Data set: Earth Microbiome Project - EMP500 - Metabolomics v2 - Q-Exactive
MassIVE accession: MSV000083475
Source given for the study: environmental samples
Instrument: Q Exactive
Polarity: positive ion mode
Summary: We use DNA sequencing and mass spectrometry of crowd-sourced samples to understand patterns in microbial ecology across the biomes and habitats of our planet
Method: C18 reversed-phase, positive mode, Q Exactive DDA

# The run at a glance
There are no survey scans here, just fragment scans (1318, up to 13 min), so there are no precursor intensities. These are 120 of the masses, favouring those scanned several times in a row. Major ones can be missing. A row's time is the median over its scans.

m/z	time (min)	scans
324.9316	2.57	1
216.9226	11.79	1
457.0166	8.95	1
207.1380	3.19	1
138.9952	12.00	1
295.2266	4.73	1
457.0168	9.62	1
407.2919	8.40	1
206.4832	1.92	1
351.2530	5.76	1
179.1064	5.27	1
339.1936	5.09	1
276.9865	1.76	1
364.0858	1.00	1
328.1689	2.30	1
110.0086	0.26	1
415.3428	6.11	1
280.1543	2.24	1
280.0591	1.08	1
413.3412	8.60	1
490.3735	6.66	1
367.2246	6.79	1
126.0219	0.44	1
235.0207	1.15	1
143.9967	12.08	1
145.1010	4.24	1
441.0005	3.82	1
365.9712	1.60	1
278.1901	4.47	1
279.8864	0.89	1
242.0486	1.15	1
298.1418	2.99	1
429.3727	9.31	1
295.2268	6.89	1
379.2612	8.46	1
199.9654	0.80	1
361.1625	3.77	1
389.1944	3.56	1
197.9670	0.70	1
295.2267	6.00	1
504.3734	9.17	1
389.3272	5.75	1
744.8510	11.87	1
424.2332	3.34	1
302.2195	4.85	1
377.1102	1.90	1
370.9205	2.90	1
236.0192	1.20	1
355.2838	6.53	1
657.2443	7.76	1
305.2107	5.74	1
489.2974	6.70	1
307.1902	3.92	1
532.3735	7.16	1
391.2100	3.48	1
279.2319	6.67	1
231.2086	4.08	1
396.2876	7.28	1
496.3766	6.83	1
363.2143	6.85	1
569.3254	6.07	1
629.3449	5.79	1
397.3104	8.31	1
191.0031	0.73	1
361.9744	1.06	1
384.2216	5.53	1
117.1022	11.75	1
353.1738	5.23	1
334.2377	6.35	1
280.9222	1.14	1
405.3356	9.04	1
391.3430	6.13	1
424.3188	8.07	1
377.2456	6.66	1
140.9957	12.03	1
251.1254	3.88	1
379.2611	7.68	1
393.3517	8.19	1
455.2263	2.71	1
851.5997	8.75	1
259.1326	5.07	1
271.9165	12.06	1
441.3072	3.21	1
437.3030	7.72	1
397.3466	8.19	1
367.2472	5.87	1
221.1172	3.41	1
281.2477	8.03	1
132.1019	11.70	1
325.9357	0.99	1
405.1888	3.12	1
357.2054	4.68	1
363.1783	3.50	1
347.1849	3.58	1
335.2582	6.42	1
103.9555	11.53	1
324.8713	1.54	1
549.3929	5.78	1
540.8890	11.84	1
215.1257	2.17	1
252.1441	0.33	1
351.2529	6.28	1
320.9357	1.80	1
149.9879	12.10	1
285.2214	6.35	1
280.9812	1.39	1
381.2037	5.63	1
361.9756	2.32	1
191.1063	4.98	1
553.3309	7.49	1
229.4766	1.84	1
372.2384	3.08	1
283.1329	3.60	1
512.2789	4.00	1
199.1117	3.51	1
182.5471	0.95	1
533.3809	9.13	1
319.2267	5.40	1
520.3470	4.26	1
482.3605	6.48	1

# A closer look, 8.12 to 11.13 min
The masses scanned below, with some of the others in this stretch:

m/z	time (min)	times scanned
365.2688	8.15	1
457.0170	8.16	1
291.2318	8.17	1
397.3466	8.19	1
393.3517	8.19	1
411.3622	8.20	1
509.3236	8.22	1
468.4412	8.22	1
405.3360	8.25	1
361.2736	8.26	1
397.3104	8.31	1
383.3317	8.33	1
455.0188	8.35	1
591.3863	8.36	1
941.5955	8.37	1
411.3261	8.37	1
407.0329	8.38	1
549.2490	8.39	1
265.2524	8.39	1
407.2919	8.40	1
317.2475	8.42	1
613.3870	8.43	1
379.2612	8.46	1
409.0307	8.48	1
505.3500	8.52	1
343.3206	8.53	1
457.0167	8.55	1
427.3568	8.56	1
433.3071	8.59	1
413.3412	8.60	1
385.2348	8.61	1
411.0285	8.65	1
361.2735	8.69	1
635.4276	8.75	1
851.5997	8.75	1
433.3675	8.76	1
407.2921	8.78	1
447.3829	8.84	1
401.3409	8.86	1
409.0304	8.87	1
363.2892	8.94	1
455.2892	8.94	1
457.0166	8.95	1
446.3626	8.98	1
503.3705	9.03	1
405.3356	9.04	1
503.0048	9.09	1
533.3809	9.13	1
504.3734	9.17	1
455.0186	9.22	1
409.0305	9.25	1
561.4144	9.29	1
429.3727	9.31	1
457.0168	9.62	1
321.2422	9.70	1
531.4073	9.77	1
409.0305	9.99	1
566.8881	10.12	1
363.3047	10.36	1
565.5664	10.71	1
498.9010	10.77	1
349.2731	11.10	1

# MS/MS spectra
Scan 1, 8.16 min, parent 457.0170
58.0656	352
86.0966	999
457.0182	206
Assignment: Fragments with one fitting formula: 86.0966 C5H12N+, 58.0656 C3H8N+. Commonly read as 86.0966 (leucine or isoleucine immonium), though other structures fit. Tentative formulas, best first: C11H15N4O12P2+ 0.13.

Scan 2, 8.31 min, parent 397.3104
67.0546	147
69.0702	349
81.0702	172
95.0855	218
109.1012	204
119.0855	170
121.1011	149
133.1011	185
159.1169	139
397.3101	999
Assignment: Fragments with one fitting formula: 159.1169 C12H15+, 133.1011 C10H13+, 121.1011 C9H13+, 119.0855 C9H11+, 109.1012 C8H13+, 95.0855 C7H11+, 81.0702 C6H9+, 69.0702 C5H9+, 67.0546 C5H7+.

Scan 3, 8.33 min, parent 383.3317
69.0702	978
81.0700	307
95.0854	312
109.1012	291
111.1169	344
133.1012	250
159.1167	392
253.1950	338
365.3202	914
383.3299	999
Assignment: The ion is C27H43O+. Estimated probability 1.00. Likely class: Steroids and steroid derivatives.
Assigned peaks: 69.0702 C5H9+ | 81.0700 C6H9+ | 95.0854 C7H11+ | 109.1012 C8H13+ | 111.1169 C8H15+ | 133.1012 C10H13+ | 159.1167 C12H15+ | 253.1950 C19H25+ (C8H18O lost) | 365.3202 C27H41+ (H2O lost) | 383.3299 precursor

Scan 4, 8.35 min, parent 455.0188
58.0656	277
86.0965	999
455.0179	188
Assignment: Fragments with one fitting formula: 86.0965 C5H12N+, 58.0656 C3H8N+. Commonly read as 86.0965 (leucine or isoleucine immonium), though other structures fit.

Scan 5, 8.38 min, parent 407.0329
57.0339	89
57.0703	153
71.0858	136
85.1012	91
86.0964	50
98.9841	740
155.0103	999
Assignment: Fragments with one fitting formula: 85.1012 C6H13+, 71.0858 C5H11+, 57.0703 C4H9+, 57.0339 C3H5O+. Tentative formulas, best first: C9H16N2O14P+ 0.09.

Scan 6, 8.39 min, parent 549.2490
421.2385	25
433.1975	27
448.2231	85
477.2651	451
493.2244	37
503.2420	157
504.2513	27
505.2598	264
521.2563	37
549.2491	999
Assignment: Tentatively C=Cc1c(C)c2cc3nc4c5c6nc(cc7[nH]c(cc1[nH]2)c(C)c7CC)C(C)=C6C(=O)OC5(O)C(=O)CCC4C3C or a related isomer (C33H32N4O4, [M+H]+). Estimated probability 0.51. Likely class: Tetrapyrroles and derivatives.
Ranked candidates for C33H32N4O4 [M+H]+: C=Cc1c(C)c2cc3nc4c5c6nc(cc7[nH]c(cc1[nH]2)c(C)c7CC)C(C)=C6C(=O)OC5(O)C(=O)CCC4C3C, p=35% | C=CC1=C(C)c2cc3[nH]c(c4c5[nH]c(cc6nc(cc1n2)C(C)=C6CC)c(C)c5C(=O)OC4=O)C(CCC=O)C3C (in silico), p=4% | none of these, p=61%
Assigned peaks: 477.2651 C31H33N4O+ (C2O3 lost) | 493.2244 C30H29N4O3+ (C3H4O lost) | 505.2598 C32H33N4O2+ (CO2 lost) | 521.2563 C32H33N4O3+ (CO lost) | 549.2491 precursor

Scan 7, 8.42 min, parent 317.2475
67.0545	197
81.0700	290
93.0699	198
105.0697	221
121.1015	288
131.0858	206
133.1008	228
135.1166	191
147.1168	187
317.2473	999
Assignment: Tentatively the lipid FA 20:5 methyl ester (C21H32O2, [M+H]+). Estimated probability 0.57.
Assigned peaks: 67.0545 C5H7+ | 81.0700 C6H9+ | 93.0699 C7H9+ | 105.0697 C8H9+ | 121.1015 C9H13+ (C12H20O2 lost) | 131.0858 C10H11+ (C11H22O2 lost) | 133.1008 C10H13+ (C11H20O2 lost) | 135.1166 C10H15+ (C11H18O2 lost) | 147.1168 C11H15+ (C10H18O2 lost) | 317.2473 precursor

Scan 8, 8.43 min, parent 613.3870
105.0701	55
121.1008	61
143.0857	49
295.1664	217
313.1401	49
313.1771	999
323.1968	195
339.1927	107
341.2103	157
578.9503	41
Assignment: Fragments with one fitting formula: 121.1008 C9H13+, 105.0701 C8H9+.

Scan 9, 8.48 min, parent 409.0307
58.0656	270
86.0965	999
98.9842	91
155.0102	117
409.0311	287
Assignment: Fragments with one fitting formula: 86.0965 C5H12N+, 58.0656 C3H8N+. Commonly read as 86.0965 (leucine or isoleucine immonium), though other structures fit.

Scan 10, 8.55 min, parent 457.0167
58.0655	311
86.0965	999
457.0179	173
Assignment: Fragments with one fitting formula: 86.0965 C5H12N+, 58.0655 C3H8N+. Commonly read as 86.0965 (leucine or isoleucine immonium), though other structures fit. Tentative formulas, best first: C11H15N4O12P2+ 0.15; C20H13N2O7S2+ 0.09.

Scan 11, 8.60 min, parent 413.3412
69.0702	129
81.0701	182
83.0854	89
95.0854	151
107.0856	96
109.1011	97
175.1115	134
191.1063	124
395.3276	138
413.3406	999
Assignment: Fragments with one fitting formula: 109.1011 C8H13+, 107.0856 C8H11+, 95.0854 C7H11+, 83.0854 C6H11+, 81.0701 C6H9+, 69.0702 C5H9+.

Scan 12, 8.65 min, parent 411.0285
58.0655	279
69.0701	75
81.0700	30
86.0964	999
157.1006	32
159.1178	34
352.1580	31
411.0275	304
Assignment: Fragments with one fitting formula: 86.0964 C5H12N+, 69.0701 C5H9+, 58.0655 C3H8N+. Commonly read as 86.0964 (leucine or isoleucine immonium), though other structures fit.

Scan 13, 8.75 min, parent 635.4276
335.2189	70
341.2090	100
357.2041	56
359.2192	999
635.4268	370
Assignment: Tentative composition C38H60NaO6+. Estimated probability 0.78.
Assigned peaks: 335.2189 C18H32NaO4+ | 341.2090 C20H30NaO3+ | 357.2041 C20H30NaO4+ | 359.2192 C20H32NaO4+ | 635.4268 precursor

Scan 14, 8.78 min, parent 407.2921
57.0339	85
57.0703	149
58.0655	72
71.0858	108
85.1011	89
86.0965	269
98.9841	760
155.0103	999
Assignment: Fragments with one fitting formula: 86.0965 C5H12N+, 85.1011 C6H13+, 71.0858 C5H11+, 58.0655 C3H8N+, 57.0703 C4H9+, 57.0339 C3H5O+. Commonly read as 86.0965 (leucine or isoleucine immonium), though other structures fit.

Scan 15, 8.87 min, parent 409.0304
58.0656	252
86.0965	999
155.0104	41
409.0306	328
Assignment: Fragments with one fitting formula: 86.0965 C5H12N+, 58.0656 C3H8N+. Commonly read as 86.0965 (leucine or isoleucine immonium), though other structures fit. Tentative formulas, best first: C11H15N4O9P2+ 0.37.

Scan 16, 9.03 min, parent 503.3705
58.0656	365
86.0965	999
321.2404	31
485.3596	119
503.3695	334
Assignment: Precursor loses H2O to 485.3596. Fragments with one fitting formula: 86.0965 C5H12N+, 58.0656 C3H8N+. Commonly read as 86.0965 (leucine or isoleucine immonium), though other structures fit. Tentative formulas, best first: C26H51N2O7+ 0.16.

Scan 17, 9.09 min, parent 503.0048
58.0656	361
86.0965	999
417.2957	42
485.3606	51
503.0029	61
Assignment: Fragments with one fitting formula: 86.0965 C5H12N+, 58.0656 C3H8N+. Commonly read as 86.0965 (leucine or isoleucine immonium), though other structures fit.

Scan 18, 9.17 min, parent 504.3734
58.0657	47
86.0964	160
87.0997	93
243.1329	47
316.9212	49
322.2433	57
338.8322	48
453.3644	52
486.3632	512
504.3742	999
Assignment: Precursor loses H2O to 486.3632. Fragments with one fitting formula: 86.0964 C5H12N+, 58.0657 C3H8N+. Commonly read as 86.0964 (leucine or isoleucine immonium), though other structures fit.

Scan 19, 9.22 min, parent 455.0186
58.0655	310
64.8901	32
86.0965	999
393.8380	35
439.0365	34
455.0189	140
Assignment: Fragments with one fitting formula: 86.0965 C5H12N+, 58.0655 C3H8N+. Commonly read as 86.0965 (leucine or isoleucine immonium), though other structures fit.

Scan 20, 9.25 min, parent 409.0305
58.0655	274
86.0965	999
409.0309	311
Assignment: Fragments with one fitting formula: 86.0965 C5H12N+, 58.0655 C3H8N+. Commonly read as 86.0965 (leucine or isoleucine immonium), though other structures fit.

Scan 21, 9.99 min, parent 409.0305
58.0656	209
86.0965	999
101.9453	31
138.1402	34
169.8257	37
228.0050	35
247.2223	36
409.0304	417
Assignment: Fragments with one fitting formula: 86.0965 C5H12N+, 58.0656 C3H8N+. Commonly read as 86.0965 (leucine or isoleucine immonium), though other structures fit. Tentative formulas, best first: C18H19BrClN2O2+ 0.10.

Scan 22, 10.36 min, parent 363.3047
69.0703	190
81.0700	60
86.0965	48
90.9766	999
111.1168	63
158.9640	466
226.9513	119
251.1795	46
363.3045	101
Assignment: Fragments with one fitting formula: 111.1168 C8H15+, 81.0700 C6H9+, 69.0703 C5H9+.

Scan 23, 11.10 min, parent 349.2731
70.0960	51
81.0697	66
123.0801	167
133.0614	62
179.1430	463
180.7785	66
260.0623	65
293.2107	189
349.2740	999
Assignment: C22H37O3+; most likely C22H36O3 as [M+H]+. No structure assigned. Estimated probability 0.81.
Ranked candidates for C22H36O3 [M+H]+: 12,15-Epoxy-13,14-dimethyleicosa-10,12,14-trienoic acid, CCCCCc1oc(C=CCCCCCCCCC(=O)O)c(C)c1C, p=38% | none of these, p=62%
Assigned peaks: 81.0697 C6H9+ | 123.0801 C8H11O+ | 179.1430 C12H19O+ (C10H18O2 lost) | 293.2107 C18H29O3+ (C4H8 lost) | 349.2740 precursor

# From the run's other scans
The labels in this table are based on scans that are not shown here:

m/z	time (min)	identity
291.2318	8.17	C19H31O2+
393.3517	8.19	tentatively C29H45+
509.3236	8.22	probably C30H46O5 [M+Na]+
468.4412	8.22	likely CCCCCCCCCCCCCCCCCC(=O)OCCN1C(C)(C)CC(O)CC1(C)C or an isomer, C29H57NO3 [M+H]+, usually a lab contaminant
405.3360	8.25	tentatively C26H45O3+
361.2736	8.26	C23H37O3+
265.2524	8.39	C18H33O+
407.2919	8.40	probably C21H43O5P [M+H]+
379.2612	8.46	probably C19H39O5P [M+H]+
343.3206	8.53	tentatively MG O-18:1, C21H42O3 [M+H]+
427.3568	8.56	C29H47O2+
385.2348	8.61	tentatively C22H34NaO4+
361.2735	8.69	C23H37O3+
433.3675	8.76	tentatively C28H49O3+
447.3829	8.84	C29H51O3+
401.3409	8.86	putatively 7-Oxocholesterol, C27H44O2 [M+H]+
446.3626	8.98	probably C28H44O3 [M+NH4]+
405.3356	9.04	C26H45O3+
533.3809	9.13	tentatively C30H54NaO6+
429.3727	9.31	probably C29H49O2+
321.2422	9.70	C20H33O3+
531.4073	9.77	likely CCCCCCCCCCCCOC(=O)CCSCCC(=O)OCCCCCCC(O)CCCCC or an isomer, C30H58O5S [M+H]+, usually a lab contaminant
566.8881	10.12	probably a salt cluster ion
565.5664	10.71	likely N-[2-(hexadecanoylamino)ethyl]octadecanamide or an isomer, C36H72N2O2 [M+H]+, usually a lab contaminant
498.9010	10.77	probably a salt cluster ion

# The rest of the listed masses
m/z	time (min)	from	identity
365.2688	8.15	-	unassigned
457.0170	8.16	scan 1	unassigned
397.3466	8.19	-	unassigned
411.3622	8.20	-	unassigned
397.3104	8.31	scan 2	unassigned
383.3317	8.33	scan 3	C27H43O+
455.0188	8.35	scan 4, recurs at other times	unassigned (perhaps background, or a peak's tail)
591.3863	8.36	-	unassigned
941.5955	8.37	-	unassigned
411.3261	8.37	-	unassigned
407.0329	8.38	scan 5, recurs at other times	unassigned (perhaps background, or a peak's tail)
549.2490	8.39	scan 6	tentatively C=Cc1c(C)c2cc3nc4c5c6nc(cc7[nH]c(cc1[nH]2)c(C)c7CC)C(C)=C6C(=O)OC5(O)C(=O)CCC4C3C or an isomer, C33H32N4O4 [M+H]+
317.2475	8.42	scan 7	tentatively FA 20:5 methyl ester, C21H32O2 [M+H]+
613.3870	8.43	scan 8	unassigned
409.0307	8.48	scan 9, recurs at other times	unassigned (perhaps background, or a peak's tail)
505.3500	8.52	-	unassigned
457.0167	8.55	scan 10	unassigned
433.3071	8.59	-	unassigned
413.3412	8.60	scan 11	unassigned
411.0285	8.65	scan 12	unassigned
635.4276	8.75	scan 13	tentatively C38H60NaO6+
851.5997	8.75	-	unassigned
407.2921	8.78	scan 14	unassigned
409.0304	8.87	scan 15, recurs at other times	unassigned (perhaps background, or a peak's tail)
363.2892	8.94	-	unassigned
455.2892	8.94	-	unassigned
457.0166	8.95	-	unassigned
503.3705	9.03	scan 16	unassigned
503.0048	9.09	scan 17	unassigned
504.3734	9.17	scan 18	unassigned
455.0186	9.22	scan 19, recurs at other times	unassigned (perhaps background, or a peak's tail)
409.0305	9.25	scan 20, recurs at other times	unassigned (perhaps background, or a peak's tail)
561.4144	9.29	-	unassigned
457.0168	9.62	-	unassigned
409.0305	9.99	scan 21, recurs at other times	unassigned (perhaps background, or a peak's tail)
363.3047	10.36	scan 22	unassigned
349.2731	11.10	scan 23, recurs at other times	probably C22H36O3 [M+H]+ (perhaps background, or a peak's tail)